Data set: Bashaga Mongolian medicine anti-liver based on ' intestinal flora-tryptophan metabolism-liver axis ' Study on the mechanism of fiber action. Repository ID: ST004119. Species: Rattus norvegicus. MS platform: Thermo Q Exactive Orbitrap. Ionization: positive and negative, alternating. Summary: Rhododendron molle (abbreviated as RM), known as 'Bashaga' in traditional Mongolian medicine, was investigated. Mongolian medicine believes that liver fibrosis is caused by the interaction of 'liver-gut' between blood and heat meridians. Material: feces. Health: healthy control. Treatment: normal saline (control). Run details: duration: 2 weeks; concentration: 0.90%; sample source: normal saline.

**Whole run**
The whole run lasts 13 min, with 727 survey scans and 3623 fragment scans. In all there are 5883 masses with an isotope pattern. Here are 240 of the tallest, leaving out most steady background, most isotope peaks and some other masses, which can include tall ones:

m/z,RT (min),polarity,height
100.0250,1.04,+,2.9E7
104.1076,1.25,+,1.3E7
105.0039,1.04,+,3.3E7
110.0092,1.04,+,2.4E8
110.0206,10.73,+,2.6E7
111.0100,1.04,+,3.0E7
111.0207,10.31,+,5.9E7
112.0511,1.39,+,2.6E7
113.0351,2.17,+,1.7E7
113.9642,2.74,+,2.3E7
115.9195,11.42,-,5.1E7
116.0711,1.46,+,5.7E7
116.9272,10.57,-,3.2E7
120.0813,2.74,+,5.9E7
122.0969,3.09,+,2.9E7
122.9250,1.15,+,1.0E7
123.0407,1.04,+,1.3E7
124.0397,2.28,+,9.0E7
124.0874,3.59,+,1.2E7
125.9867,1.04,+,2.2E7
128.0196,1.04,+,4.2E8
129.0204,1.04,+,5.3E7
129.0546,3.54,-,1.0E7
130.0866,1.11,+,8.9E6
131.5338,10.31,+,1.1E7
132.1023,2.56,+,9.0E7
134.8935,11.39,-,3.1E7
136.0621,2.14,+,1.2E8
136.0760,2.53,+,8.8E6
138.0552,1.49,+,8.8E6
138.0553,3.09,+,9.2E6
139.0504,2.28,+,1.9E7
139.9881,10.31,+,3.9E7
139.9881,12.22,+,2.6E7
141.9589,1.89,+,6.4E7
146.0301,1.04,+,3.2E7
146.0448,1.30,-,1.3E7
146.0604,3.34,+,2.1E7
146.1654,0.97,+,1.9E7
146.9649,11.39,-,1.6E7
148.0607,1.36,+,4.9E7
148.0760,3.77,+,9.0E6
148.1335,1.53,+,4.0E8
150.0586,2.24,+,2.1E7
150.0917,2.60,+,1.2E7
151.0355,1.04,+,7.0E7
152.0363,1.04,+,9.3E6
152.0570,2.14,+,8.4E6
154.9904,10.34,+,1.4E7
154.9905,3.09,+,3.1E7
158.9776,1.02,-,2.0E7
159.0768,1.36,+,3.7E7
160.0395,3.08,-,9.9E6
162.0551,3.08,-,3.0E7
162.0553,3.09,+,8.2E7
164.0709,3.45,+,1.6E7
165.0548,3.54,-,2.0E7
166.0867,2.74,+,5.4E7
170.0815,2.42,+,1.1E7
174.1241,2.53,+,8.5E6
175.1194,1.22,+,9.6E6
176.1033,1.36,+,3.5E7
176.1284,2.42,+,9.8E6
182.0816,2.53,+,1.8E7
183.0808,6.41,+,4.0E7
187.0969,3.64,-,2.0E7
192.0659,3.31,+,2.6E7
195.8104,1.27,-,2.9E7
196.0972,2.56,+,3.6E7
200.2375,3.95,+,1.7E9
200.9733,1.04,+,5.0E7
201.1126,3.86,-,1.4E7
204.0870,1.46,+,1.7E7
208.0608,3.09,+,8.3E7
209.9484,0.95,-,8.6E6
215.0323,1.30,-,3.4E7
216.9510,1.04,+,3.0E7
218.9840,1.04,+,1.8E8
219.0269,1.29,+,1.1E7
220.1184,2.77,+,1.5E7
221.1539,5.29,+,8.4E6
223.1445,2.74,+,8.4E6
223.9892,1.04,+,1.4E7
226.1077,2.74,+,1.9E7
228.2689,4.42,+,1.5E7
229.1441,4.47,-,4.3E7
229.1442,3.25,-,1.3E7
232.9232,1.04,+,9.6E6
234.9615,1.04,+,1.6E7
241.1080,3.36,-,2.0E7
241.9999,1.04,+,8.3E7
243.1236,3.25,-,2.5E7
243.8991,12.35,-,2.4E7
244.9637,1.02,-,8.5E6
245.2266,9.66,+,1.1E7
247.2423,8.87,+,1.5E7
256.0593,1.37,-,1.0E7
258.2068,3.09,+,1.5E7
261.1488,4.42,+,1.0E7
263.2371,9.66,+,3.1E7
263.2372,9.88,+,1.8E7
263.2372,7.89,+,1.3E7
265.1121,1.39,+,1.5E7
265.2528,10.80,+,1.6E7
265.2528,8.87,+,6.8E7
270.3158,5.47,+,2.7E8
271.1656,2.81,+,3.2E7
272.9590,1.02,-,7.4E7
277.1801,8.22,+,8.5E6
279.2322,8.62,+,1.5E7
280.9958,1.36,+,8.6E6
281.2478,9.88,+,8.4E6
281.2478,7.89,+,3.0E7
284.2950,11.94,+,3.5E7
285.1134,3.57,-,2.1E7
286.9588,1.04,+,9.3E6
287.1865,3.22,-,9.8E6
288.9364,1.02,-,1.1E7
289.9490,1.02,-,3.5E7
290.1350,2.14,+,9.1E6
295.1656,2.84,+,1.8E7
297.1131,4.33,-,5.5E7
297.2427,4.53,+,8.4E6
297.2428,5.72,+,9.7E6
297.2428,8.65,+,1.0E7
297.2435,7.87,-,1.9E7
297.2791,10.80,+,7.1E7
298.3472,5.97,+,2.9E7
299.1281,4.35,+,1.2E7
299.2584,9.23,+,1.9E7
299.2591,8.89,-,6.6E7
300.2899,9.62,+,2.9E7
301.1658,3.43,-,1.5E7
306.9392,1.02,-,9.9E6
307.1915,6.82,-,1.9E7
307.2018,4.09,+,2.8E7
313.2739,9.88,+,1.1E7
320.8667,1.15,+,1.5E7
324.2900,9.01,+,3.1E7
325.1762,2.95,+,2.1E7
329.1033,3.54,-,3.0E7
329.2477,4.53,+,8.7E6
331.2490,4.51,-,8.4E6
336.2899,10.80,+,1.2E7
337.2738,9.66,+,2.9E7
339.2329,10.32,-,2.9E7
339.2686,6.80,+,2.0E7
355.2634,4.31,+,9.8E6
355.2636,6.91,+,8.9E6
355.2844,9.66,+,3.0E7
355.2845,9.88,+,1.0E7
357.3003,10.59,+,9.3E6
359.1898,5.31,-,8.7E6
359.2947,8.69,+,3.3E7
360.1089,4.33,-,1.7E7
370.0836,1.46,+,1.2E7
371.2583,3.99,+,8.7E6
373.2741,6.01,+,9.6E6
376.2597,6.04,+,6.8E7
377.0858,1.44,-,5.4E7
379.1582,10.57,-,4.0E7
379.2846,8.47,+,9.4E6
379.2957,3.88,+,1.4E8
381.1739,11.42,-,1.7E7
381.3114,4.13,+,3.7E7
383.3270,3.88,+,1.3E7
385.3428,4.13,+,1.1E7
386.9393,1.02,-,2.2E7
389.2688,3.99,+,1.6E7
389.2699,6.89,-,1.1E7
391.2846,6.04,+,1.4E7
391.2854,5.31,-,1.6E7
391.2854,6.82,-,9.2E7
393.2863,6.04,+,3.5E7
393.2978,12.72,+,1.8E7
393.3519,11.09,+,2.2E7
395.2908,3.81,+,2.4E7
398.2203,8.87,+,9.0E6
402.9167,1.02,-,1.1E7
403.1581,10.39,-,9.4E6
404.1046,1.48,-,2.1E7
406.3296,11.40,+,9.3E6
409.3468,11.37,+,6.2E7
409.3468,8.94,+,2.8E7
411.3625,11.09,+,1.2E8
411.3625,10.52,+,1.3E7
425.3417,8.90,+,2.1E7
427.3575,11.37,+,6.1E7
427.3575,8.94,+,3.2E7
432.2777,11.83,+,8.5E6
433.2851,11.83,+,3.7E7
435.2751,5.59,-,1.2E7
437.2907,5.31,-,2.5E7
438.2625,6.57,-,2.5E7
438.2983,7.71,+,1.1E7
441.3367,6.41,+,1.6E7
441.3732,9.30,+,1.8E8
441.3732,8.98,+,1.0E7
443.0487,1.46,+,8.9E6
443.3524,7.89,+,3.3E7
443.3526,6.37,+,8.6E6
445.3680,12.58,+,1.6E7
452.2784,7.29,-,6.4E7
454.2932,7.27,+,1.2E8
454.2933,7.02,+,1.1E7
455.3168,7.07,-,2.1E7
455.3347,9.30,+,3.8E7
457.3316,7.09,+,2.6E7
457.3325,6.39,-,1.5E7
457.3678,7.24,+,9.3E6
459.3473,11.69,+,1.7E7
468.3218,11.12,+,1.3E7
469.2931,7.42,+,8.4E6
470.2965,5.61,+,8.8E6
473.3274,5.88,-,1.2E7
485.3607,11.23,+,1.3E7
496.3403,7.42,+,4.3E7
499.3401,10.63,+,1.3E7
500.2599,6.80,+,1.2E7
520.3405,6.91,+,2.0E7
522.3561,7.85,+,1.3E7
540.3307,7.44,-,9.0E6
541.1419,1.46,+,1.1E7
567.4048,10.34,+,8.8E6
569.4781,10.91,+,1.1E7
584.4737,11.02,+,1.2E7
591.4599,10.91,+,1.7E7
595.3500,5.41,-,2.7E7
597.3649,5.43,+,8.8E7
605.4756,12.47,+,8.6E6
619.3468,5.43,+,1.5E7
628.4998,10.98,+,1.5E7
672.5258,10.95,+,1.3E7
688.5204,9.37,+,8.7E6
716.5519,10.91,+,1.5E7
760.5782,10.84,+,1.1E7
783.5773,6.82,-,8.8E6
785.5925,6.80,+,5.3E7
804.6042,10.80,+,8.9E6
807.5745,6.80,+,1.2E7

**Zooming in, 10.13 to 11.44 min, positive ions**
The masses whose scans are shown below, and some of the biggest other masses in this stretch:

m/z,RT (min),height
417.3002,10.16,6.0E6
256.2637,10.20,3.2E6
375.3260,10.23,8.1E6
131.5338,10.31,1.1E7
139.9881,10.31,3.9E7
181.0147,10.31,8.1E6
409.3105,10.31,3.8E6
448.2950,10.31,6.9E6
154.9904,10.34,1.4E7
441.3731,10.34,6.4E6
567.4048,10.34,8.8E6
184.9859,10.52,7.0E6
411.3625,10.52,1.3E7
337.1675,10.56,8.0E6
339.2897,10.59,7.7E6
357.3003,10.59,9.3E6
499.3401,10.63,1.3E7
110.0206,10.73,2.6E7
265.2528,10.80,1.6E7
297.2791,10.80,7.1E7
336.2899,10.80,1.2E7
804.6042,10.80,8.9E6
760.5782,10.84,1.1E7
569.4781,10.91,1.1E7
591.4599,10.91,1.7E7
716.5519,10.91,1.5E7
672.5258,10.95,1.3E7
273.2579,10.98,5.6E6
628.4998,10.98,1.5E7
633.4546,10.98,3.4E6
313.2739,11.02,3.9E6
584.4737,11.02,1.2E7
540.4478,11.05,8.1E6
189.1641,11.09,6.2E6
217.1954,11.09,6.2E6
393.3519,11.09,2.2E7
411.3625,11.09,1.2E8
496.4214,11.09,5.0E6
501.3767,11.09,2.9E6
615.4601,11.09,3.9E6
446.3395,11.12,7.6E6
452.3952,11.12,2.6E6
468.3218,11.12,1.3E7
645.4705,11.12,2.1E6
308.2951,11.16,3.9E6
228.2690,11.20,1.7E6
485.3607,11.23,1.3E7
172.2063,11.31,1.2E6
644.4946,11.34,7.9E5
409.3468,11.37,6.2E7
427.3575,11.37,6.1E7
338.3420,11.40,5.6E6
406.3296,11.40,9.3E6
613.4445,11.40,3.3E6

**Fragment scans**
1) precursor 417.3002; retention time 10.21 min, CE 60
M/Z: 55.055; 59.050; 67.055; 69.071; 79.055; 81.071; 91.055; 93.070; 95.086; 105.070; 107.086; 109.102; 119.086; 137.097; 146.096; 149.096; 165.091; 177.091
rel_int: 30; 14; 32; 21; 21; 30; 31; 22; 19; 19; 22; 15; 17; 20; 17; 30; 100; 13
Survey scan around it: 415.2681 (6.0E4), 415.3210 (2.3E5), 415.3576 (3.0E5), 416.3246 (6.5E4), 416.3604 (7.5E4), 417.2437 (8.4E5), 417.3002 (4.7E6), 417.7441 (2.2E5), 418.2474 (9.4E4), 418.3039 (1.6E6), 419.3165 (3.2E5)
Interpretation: Composition C26H41O4+; not identified further.
Possible structures for C26H40O4 [M+H]+ (probability): 8% CC(C)=CCCC(C)=CCOCCOCC1(C)CCc2c(C)c(O)c(C)c(C)c2O1 | 6% CC(=CCCCCC(C)C(=O)O)CCCC1(C)CCc2c(C)c(O)c(C)c(C)c2O1 | 86% not listed
Annotated peaks: 165.091 C10H13O2+ | 149.096 C10H13O+ | 137.097 C9H13O+ | 119.086 C9H11+ | 109.102 C8H13+ | 107.086 C8H11+ | 105.070 C8H9+ | 95.086 C7H11+ | 93.070 C7H9+ | 91.055 C7H7+ | 81.071 C6H9+ | 79.055 C6H7+ | 69.071 C5H9+ | 67.055 C5H7+ | 59.050 C3H7O+ | 55.055 C4H7+

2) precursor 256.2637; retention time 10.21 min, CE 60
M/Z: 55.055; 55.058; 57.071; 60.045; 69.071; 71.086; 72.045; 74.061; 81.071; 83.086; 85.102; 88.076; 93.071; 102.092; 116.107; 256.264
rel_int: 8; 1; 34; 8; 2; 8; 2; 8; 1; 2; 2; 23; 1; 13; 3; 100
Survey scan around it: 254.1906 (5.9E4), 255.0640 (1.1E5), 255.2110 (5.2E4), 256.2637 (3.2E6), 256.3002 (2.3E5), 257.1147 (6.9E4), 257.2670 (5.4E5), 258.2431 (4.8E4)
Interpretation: Neutral formula C16H33NO ([M+H]+); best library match Palmitamide, SMILES CCCCCCCCCCCCCCCC(N)=O. Branching and double-bond position are not determined by this spectrum. (Lipids and lipid-like molecules / Fatty Acyls).
Annotated peaks: 256.264 C16H34NO+ (precursor) | 116.107 C6H14NO+ (C10H20 lost) | 102.092 C5H12NO+ (C11H22 lost) | 88.076 C4H10NO+ (C12H24 lost) | 85.102 C6H13+ (C10H21NO lost) | 83.086 C6H11+ (C10H23NO lost) | 81.071 C6H9+ | 74.061 C3H8NO+ (C13H26 lost) | 71.086 C5H11+ (C11H23NO lost) | 69.071 C5H9+ (C11H25NO lost) | 57.071 C4H9+ (C12H25NO lost) | 55.055 C4H7+

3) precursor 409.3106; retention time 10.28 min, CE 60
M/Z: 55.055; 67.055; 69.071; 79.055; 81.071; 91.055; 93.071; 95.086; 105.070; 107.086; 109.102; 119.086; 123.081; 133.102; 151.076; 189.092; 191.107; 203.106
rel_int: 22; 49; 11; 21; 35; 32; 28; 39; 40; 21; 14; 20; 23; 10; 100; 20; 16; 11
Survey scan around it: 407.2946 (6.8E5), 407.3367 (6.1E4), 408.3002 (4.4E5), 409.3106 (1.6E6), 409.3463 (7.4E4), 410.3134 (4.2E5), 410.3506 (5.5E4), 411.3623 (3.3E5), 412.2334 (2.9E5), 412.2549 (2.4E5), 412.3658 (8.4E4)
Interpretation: Composition C28H41O2+; not identified further. Likely class: Prenol lipids.
Annotated peaks: 191.107 C12H15O2+ | 189.092 C12H13O2+ | 151.076 C9H11O2+ | 133.102 C10H13+ | 123.081 C8H11O+ | 119.086 C9H11+ | 109.102 C8H13+ | 107.086 C8H11+ | 105.070 C8H9+ | 95.086 C7H11+ | 93.071 C7H9+ | 91.055 C7H7+ | 81.071 C6H9+ | 79.055 C6H7+ | 69.071 C5H9+ | 67.055 C5H7+ | 55.055 C4H7+

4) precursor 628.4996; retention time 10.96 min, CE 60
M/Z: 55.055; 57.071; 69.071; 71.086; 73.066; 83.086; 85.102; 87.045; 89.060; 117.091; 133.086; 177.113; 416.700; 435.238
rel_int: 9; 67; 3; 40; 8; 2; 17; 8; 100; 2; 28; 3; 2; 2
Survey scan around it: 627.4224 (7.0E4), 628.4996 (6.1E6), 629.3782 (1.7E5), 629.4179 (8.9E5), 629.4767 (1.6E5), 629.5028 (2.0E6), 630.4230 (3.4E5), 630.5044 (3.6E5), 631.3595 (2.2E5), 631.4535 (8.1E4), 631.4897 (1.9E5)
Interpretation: [M+NH4]+ of C32H66O10; a weak lead is CCCCCCCCCCCCCCOCCOCCOCCOCCOCCOCCOCCOCCOCCO or something close to it. Likely class: Organooxygen compounds.
Annotated peaks: 133.086 C6H13O3+ | 89.060 C4H9O2+ | 87.045 C4H7O2+ | 85.102 C6H13+ | 73.066 C4H9O+ | 71.086 C5H11+ | 57.071 C4H9+ | 55.055 C4H7+

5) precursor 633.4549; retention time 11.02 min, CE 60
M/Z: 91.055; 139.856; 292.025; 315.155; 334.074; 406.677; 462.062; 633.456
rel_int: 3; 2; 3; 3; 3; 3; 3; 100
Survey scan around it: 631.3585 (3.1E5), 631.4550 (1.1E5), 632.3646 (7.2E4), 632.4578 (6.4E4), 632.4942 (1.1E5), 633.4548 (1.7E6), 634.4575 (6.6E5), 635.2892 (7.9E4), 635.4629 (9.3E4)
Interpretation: Appears at about the same time as scan 4, and the two masses fit one molecule, C32H66O10, as [M+NH4]+ there and [M+Na]+ here. The ion is then C32H66NaO10+.

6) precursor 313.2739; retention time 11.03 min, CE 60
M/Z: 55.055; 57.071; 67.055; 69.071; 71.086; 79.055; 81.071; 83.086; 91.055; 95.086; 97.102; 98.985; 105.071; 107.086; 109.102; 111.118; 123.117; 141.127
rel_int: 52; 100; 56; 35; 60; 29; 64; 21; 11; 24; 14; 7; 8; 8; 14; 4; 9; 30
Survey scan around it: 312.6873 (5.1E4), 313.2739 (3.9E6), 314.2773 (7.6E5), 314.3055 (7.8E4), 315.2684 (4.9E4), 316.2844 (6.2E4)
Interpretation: Ion C19H37O3+, likely [M+H]+ of C19H36O3; structure open. Likely class: Fatty Acyls.
Possible structures for C19H36O3 [M+H]+ (probability): 10% Methyl 10-oxooctadecanoate, CCCCCCCCC(=O)CCCCCCCCC(=O)OC | 90% not listed
Annotated peaks: 141.127 C9H17O+ (C10H20O2 lost) | 123.117 C9H15+ (C10H22O3 lost) | 111.118 C8H15+ | 109.102 C8H13+ | 107.086 C8H11+ | 105.071 C8H9+ | 97.102 C7H13+ | 95.086 C7H11+ | 91.055 C7H7+ | 83.086 C6H11+ | 81.071 C6H9+ | 79.055 C6H7+ | 71.086 C5H11+ | 69.071 C5H9+ | 67.055 C5H7+ | 57.071 C4H9+ | 55.055 C4H7+

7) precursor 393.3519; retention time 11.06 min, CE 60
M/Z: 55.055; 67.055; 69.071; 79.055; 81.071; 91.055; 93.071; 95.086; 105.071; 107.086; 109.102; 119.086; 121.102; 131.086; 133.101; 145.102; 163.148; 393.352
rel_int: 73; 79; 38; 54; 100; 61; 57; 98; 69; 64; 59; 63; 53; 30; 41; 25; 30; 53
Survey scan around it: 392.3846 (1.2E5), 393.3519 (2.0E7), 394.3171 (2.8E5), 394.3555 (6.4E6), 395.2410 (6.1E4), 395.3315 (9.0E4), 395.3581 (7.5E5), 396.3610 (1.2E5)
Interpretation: Tentative composition C29H45+.
Annotated peaks: 393.352 C29H45+ (precursor) | 163.148 C12H19+ | 145.102 C11H13+ | 133.101 C10H13+ | 131.086 C10H11+ | 121.102 C9H13+ | 119.086 C9H11+ | 109.102 C8H13+ | 107.086 C8H11+ | 105.071 C8H9+ | 95.086 C7H11+ | 93.071 C7H9+ | 91.055 C7H7+ | 81.071 C6H9+ | 79.055 C6H7+ | 69.071 C5H9+ | 67.055 C5H7+ | 55.055 C4H7+

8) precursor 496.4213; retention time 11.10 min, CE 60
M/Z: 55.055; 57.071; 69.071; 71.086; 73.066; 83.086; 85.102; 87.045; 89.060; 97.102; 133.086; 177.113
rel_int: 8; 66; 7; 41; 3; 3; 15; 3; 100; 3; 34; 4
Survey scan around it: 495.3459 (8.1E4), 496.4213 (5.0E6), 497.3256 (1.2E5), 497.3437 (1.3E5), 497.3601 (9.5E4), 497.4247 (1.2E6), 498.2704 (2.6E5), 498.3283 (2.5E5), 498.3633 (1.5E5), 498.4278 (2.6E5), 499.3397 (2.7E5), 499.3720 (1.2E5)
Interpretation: [M+NH4]+ of C26H54O7; a weak lead is 3,6,9,12,15,18-Hexaoxadotriacontan-1-ol, CCCCCCCCCCCCCCOCCOCCOCCOCCOCCOCCO or something close to it. Likely class: Organooxygen compounds.
Annotated peaks: 85.102 C6H13+ | 71.086 C5H11+ | 69.071 C5H9+ | 57.071 C4H9+ | 55.055 C4H7+

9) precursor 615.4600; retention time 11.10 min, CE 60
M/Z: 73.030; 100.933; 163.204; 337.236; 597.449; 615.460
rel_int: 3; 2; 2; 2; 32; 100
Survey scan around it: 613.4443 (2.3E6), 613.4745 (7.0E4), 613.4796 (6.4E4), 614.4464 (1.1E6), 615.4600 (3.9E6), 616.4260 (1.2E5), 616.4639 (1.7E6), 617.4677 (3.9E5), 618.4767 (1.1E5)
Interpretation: Composition C36H64NaO6+; not identified further. This scan alone may not settle the call.

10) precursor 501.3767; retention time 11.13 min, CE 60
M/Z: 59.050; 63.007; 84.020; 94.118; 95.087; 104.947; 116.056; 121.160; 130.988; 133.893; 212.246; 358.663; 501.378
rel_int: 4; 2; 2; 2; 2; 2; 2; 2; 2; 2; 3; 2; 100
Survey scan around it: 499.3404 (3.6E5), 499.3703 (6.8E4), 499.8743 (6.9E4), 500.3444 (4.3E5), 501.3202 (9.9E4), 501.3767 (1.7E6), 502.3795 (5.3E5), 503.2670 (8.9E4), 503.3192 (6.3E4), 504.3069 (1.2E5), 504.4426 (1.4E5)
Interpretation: Elutes with scan 8, and together they fit one molecule, C26H54O7, as [M+NH4]+ there and [M+Na]+ here. So this ion is probably C26H54NaO7+.

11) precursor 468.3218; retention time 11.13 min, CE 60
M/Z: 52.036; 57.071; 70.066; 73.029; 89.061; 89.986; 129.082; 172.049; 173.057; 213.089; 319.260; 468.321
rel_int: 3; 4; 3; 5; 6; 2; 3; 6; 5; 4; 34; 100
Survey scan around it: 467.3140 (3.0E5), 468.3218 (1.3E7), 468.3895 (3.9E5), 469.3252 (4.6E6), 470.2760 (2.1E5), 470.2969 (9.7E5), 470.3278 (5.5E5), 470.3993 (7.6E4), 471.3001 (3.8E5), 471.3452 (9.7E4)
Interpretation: Low-mass fragments fit 173.057 C6H9N2O4+, 89.061 C4H9O2+, 73.029 C3H5O2+, 70.066 C4H8N+. Possible markers: 89.061 (polyethylene glycol unit).

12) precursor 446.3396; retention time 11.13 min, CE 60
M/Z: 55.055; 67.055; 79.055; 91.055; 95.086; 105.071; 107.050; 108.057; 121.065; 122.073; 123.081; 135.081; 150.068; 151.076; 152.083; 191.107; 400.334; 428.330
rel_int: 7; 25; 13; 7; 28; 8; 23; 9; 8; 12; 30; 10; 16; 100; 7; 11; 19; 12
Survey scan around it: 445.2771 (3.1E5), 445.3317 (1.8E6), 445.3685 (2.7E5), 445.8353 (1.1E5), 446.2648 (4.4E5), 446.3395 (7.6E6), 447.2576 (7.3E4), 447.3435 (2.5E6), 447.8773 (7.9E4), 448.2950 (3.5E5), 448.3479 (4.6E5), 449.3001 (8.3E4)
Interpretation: Tentative formulas, best first: C26H44N3O3+ 0.63. If right, neutral C26H43N3O3, [M+H]+. Assuming C26H44N3O3+: peaks explained: 428.330 C26H42N3O2+, 400.334 C25H42N3O+, 191.107 C12H15O2+, 152.083 C7H10N3O+, 151.076 C9H11O2+, 150.068 C7H8N3O+, 135.081 C9H11O+, 123.081 C8H11O+, 121.065 C8H9O+, 107.050 C7H7O+, 105.071 C8H9+, 95.086 C7H11+, 91.055 C7H7+, 79.055 C6H7+, 67.055 C5H7+, 55.055 C4H7+.

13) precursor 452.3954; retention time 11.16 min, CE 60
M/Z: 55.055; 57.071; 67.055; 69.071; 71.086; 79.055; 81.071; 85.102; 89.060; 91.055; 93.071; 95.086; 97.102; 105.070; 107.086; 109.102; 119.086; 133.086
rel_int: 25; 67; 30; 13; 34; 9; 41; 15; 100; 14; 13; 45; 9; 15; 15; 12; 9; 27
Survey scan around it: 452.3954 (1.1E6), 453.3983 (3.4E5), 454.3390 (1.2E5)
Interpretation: Tentative composition C24H54NO6+. This scan alone may not settle the call.
Possible structures for C24H50O6 [M+NH4]+ (probability): 27% CCCCCCCCCCCCCCOCCOCCOCCOCCOCCO | 73% not listed
Annotated peaks: 119.086 C9H11+ | 109.102 C8H13+ | 107.086 C8H11+ | 105.070 C8H9+ | 97.102 C7H13+ | 95.086 C7H11+ | 93.071 C7H9+ | 91.055 C7H7+ | 85.102 C6H13+ | 81.071 C6H9+ | 79.055 C6H7+ | 71.086 C5H11+ | 69.071 C5H9+ | 67.055 C5H7+ | 57.071 C4H9+ | 55.055 C4H7+

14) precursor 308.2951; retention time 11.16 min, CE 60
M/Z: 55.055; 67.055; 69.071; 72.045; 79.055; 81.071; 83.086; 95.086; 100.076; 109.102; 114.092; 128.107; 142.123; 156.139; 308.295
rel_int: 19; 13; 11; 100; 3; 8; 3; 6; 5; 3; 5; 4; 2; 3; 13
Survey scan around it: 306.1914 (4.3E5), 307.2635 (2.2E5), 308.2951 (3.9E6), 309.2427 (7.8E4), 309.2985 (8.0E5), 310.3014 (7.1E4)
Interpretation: A weak lead: FA 18:2 amide of dimethylamine, C20H37NO, [M+H]+.
Annotated peaks: 308.295 C20H38NO+ (precursor) | 114.092 C6H12NO+ (C14H26 lost) | 100.076 C5H10NO+ | 95.086 C7H11+ | 81.071 C6H9+ | 72.045 C3H6NO+ | 69.071 C5H9+ | 67.055 C5H7+ | 55.055 C4H7+

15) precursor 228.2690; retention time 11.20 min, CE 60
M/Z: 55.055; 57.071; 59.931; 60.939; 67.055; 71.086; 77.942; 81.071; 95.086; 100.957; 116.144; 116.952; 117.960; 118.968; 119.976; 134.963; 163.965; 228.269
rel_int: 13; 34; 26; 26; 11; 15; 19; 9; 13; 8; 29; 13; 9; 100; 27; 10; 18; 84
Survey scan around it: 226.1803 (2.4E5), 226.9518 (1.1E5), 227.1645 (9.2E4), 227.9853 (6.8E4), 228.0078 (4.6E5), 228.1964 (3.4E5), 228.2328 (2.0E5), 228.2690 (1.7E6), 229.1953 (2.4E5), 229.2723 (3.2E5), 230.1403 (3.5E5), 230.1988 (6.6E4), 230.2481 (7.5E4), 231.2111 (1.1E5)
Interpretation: Tentative composition C15H34N+. Some main peaks are unassigned, so the spectrum may be mixed.

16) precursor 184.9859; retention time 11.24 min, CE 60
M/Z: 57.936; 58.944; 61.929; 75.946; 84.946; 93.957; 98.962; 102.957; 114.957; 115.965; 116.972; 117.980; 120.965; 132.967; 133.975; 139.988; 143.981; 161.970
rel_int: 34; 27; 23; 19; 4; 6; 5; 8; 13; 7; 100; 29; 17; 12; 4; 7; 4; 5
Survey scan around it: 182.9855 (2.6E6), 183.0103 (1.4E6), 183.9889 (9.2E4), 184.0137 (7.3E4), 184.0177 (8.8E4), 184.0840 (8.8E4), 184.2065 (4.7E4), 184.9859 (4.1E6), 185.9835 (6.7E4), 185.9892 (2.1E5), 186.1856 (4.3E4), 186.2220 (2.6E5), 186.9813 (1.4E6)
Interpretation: Likely inorganic or metal-containing ion.

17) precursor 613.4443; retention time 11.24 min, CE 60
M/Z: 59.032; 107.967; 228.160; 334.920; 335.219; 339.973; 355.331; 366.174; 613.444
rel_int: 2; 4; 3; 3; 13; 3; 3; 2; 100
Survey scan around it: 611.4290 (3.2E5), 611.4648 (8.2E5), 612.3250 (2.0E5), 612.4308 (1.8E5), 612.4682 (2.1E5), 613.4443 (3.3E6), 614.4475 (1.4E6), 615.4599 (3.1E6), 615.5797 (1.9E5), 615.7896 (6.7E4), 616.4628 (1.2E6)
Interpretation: Tentative composition C36H62NaO6+. This scan alone may not settle the call.

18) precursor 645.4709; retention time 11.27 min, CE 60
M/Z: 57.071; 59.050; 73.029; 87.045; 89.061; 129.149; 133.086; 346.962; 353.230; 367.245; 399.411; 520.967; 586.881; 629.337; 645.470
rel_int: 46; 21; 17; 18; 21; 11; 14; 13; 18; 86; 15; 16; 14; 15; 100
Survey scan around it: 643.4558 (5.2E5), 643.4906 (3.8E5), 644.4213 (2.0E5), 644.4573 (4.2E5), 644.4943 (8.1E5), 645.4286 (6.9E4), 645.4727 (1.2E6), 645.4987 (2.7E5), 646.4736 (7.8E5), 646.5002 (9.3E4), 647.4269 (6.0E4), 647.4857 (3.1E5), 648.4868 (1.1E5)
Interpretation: Tentative composition C37H66NaO7+.

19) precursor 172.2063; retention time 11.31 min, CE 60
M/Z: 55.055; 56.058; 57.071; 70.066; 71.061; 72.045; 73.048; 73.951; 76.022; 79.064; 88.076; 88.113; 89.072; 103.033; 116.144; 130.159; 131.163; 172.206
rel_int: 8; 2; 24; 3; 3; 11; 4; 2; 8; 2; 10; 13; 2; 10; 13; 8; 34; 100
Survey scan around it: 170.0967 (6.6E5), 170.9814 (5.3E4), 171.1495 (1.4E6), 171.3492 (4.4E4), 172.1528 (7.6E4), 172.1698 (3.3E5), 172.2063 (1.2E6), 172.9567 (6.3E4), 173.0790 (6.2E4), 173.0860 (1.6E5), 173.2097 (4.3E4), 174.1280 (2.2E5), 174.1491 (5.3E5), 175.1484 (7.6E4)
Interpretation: Ion C11H26N+, likely [M+H]+ of C11H25N; structure open.

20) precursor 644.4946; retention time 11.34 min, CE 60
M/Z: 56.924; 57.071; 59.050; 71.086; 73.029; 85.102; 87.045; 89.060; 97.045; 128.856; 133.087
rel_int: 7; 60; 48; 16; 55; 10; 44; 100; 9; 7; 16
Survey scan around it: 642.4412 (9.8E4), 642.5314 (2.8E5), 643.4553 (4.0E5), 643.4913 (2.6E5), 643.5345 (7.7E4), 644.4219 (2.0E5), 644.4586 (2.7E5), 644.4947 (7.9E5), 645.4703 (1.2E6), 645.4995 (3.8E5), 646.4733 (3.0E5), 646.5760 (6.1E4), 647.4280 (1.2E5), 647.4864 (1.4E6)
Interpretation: Ion C32H70NO11+, likely [M+NH4]+ of C32H66O11; structure open.
Possible structures for C32H66O11 [M+NH4]+ (probability): 62% CCCCCCCCCCCCOCCOCCOCCOCCOCCOCCOCCOCCOCCOCCO | 38% not listed
Annotated peaks: 133.087 C6H13O3+ | 89.060 C4H9O2+ | 87.045 C4H7O2+ | 85.102 C6H13+ | 73.029 C3H5O2+ | 71.086 C5H11+ | 59.050 C3H7O+ | 57.071 C4H9+

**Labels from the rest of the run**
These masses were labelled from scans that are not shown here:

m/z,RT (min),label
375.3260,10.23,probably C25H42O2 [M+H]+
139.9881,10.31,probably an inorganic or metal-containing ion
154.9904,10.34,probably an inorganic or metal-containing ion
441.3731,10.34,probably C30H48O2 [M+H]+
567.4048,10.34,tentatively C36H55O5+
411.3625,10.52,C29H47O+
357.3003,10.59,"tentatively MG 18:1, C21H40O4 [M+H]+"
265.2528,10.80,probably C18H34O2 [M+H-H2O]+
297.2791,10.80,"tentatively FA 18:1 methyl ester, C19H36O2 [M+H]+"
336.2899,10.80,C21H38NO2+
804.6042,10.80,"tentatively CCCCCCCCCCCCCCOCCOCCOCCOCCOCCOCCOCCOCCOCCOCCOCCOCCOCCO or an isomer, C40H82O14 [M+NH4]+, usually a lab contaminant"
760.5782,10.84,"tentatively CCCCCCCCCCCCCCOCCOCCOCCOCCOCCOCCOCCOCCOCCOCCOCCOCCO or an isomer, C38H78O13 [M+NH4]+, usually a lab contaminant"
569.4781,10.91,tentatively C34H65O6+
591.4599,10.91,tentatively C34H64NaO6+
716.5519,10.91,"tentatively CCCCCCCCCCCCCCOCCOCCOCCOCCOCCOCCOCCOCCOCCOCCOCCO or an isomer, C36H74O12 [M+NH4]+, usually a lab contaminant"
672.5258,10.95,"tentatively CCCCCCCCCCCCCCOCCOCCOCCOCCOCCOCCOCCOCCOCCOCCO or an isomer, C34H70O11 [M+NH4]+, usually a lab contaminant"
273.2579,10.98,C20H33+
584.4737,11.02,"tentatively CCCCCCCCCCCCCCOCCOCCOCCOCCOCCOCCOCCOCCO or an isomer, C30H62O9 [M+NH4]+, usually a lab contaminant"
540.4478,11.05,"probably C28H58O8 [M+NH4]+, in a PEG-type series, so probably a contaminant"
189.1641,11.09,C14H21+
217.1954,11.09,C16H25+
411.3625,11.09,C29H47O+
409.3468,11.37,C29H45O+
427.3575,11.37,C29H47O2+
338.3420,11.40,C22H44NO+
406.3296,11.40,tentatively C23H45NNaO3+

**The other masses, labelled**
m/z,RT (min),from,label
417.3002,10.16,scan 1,C26H41O4+
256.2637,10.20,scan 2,"putatively Palmitamide or an isomer, C16H33NO [M+H]+, usually a lab contaminant"
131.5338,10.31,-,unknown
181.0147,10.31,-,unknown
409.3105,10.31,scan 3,C28H41O2+
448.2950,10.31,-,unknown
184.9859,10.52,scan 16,probably an inorganic or metal-containing ion
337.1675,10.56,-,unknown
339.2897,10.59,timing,probably [M+H-H2O]+ of the molecule that gives 357.3003 (tentatively MG 18:1)
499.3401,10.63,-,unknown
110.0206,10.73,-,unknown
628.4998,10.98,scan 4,"tentatively CCCCCCCCCCCCCCOCCOCCOCCOCCOCCOCCOCCOCCOCCO or an isomer, C32H66O10 [M+NH4]+, usually a lab contaminant"
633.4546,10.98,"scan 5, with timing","probably [M+Na]+ of the molecule that gives 628.4998 (tentatively CCCCCCCCCCCCCCOCCOCCOCCOCCOCCOCCOCCOCCOCCO or an isomer), usually a lab contaminant"
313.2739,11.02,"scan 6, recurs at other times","probably C19H36O3 [M+H]+ (perhaps background, or a peak's tail)"
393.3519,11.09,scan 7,tentatively C29H45+
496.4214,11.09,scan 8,"tentatively 3,6,9,12,15,18-Hexaoxadotriacontan-1-ol or an isomer, C26H54O7 [M+NH4]+, usually a lab contaminant"
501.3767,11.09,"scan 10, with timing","probably [M+Na]+ of the molecule that gives 496.4214 (tentatively 3,6,9,12,15,18-Hexaoxadotriacontan-1-ol or an isomer), usually a lab contaminant"
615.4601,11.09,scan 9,probably C36H64NaO6+
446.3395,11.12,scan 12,unknown
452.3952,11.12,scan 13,"tentatively C24H54NO6+, in a PEG-type series, so probably a contaminant"
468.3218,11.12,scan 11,unknown
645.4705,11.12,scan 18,tentatively C37H66NaO7+
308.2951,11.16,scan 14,"tentatively FA 18:2 amide of dimethylamine, C20H37NO [M+H]+"
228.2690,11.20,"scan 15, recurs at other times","tentatively C15H34N+ (the spectrum may be mixed) (perhaps background, or a peak's tail)"
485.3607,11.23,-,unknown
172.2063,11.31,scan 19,probably C11H25N [M+H]+
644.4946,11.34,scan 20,probably C32H66O11 [M+NH4]+
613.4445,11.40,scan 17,tentatively C36H62NaO6+

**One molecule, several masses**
- At 10.59 min, 2 masses probably come from one molecule, tentatively MG 18:1 (C21H40O4): 357.3003 [M+H]+ and 339.2897 [M+H-H2O]+.
- At 10.98 min, 2 masses probably come from one molecule, tentatively CCCCCCCCCCCCCCOCCOCCOCCOCCOCCOCCOCCOCCOCCO or an isomer (C32H66O10), usually a lab contaminant: 628.4998 [M+NH4]+ and 633.4546 [M+Na]+.
- At 11.09 min, 2 masses probably come from one molecule, tentatively 3,6,9,12,15,18-Hexaoxadotriacontan-1-ol or an isomer (C26H54O7), usually a lab contaminant: 496.4214 [M+NH4]+ and 501.3767 [M+Na]+.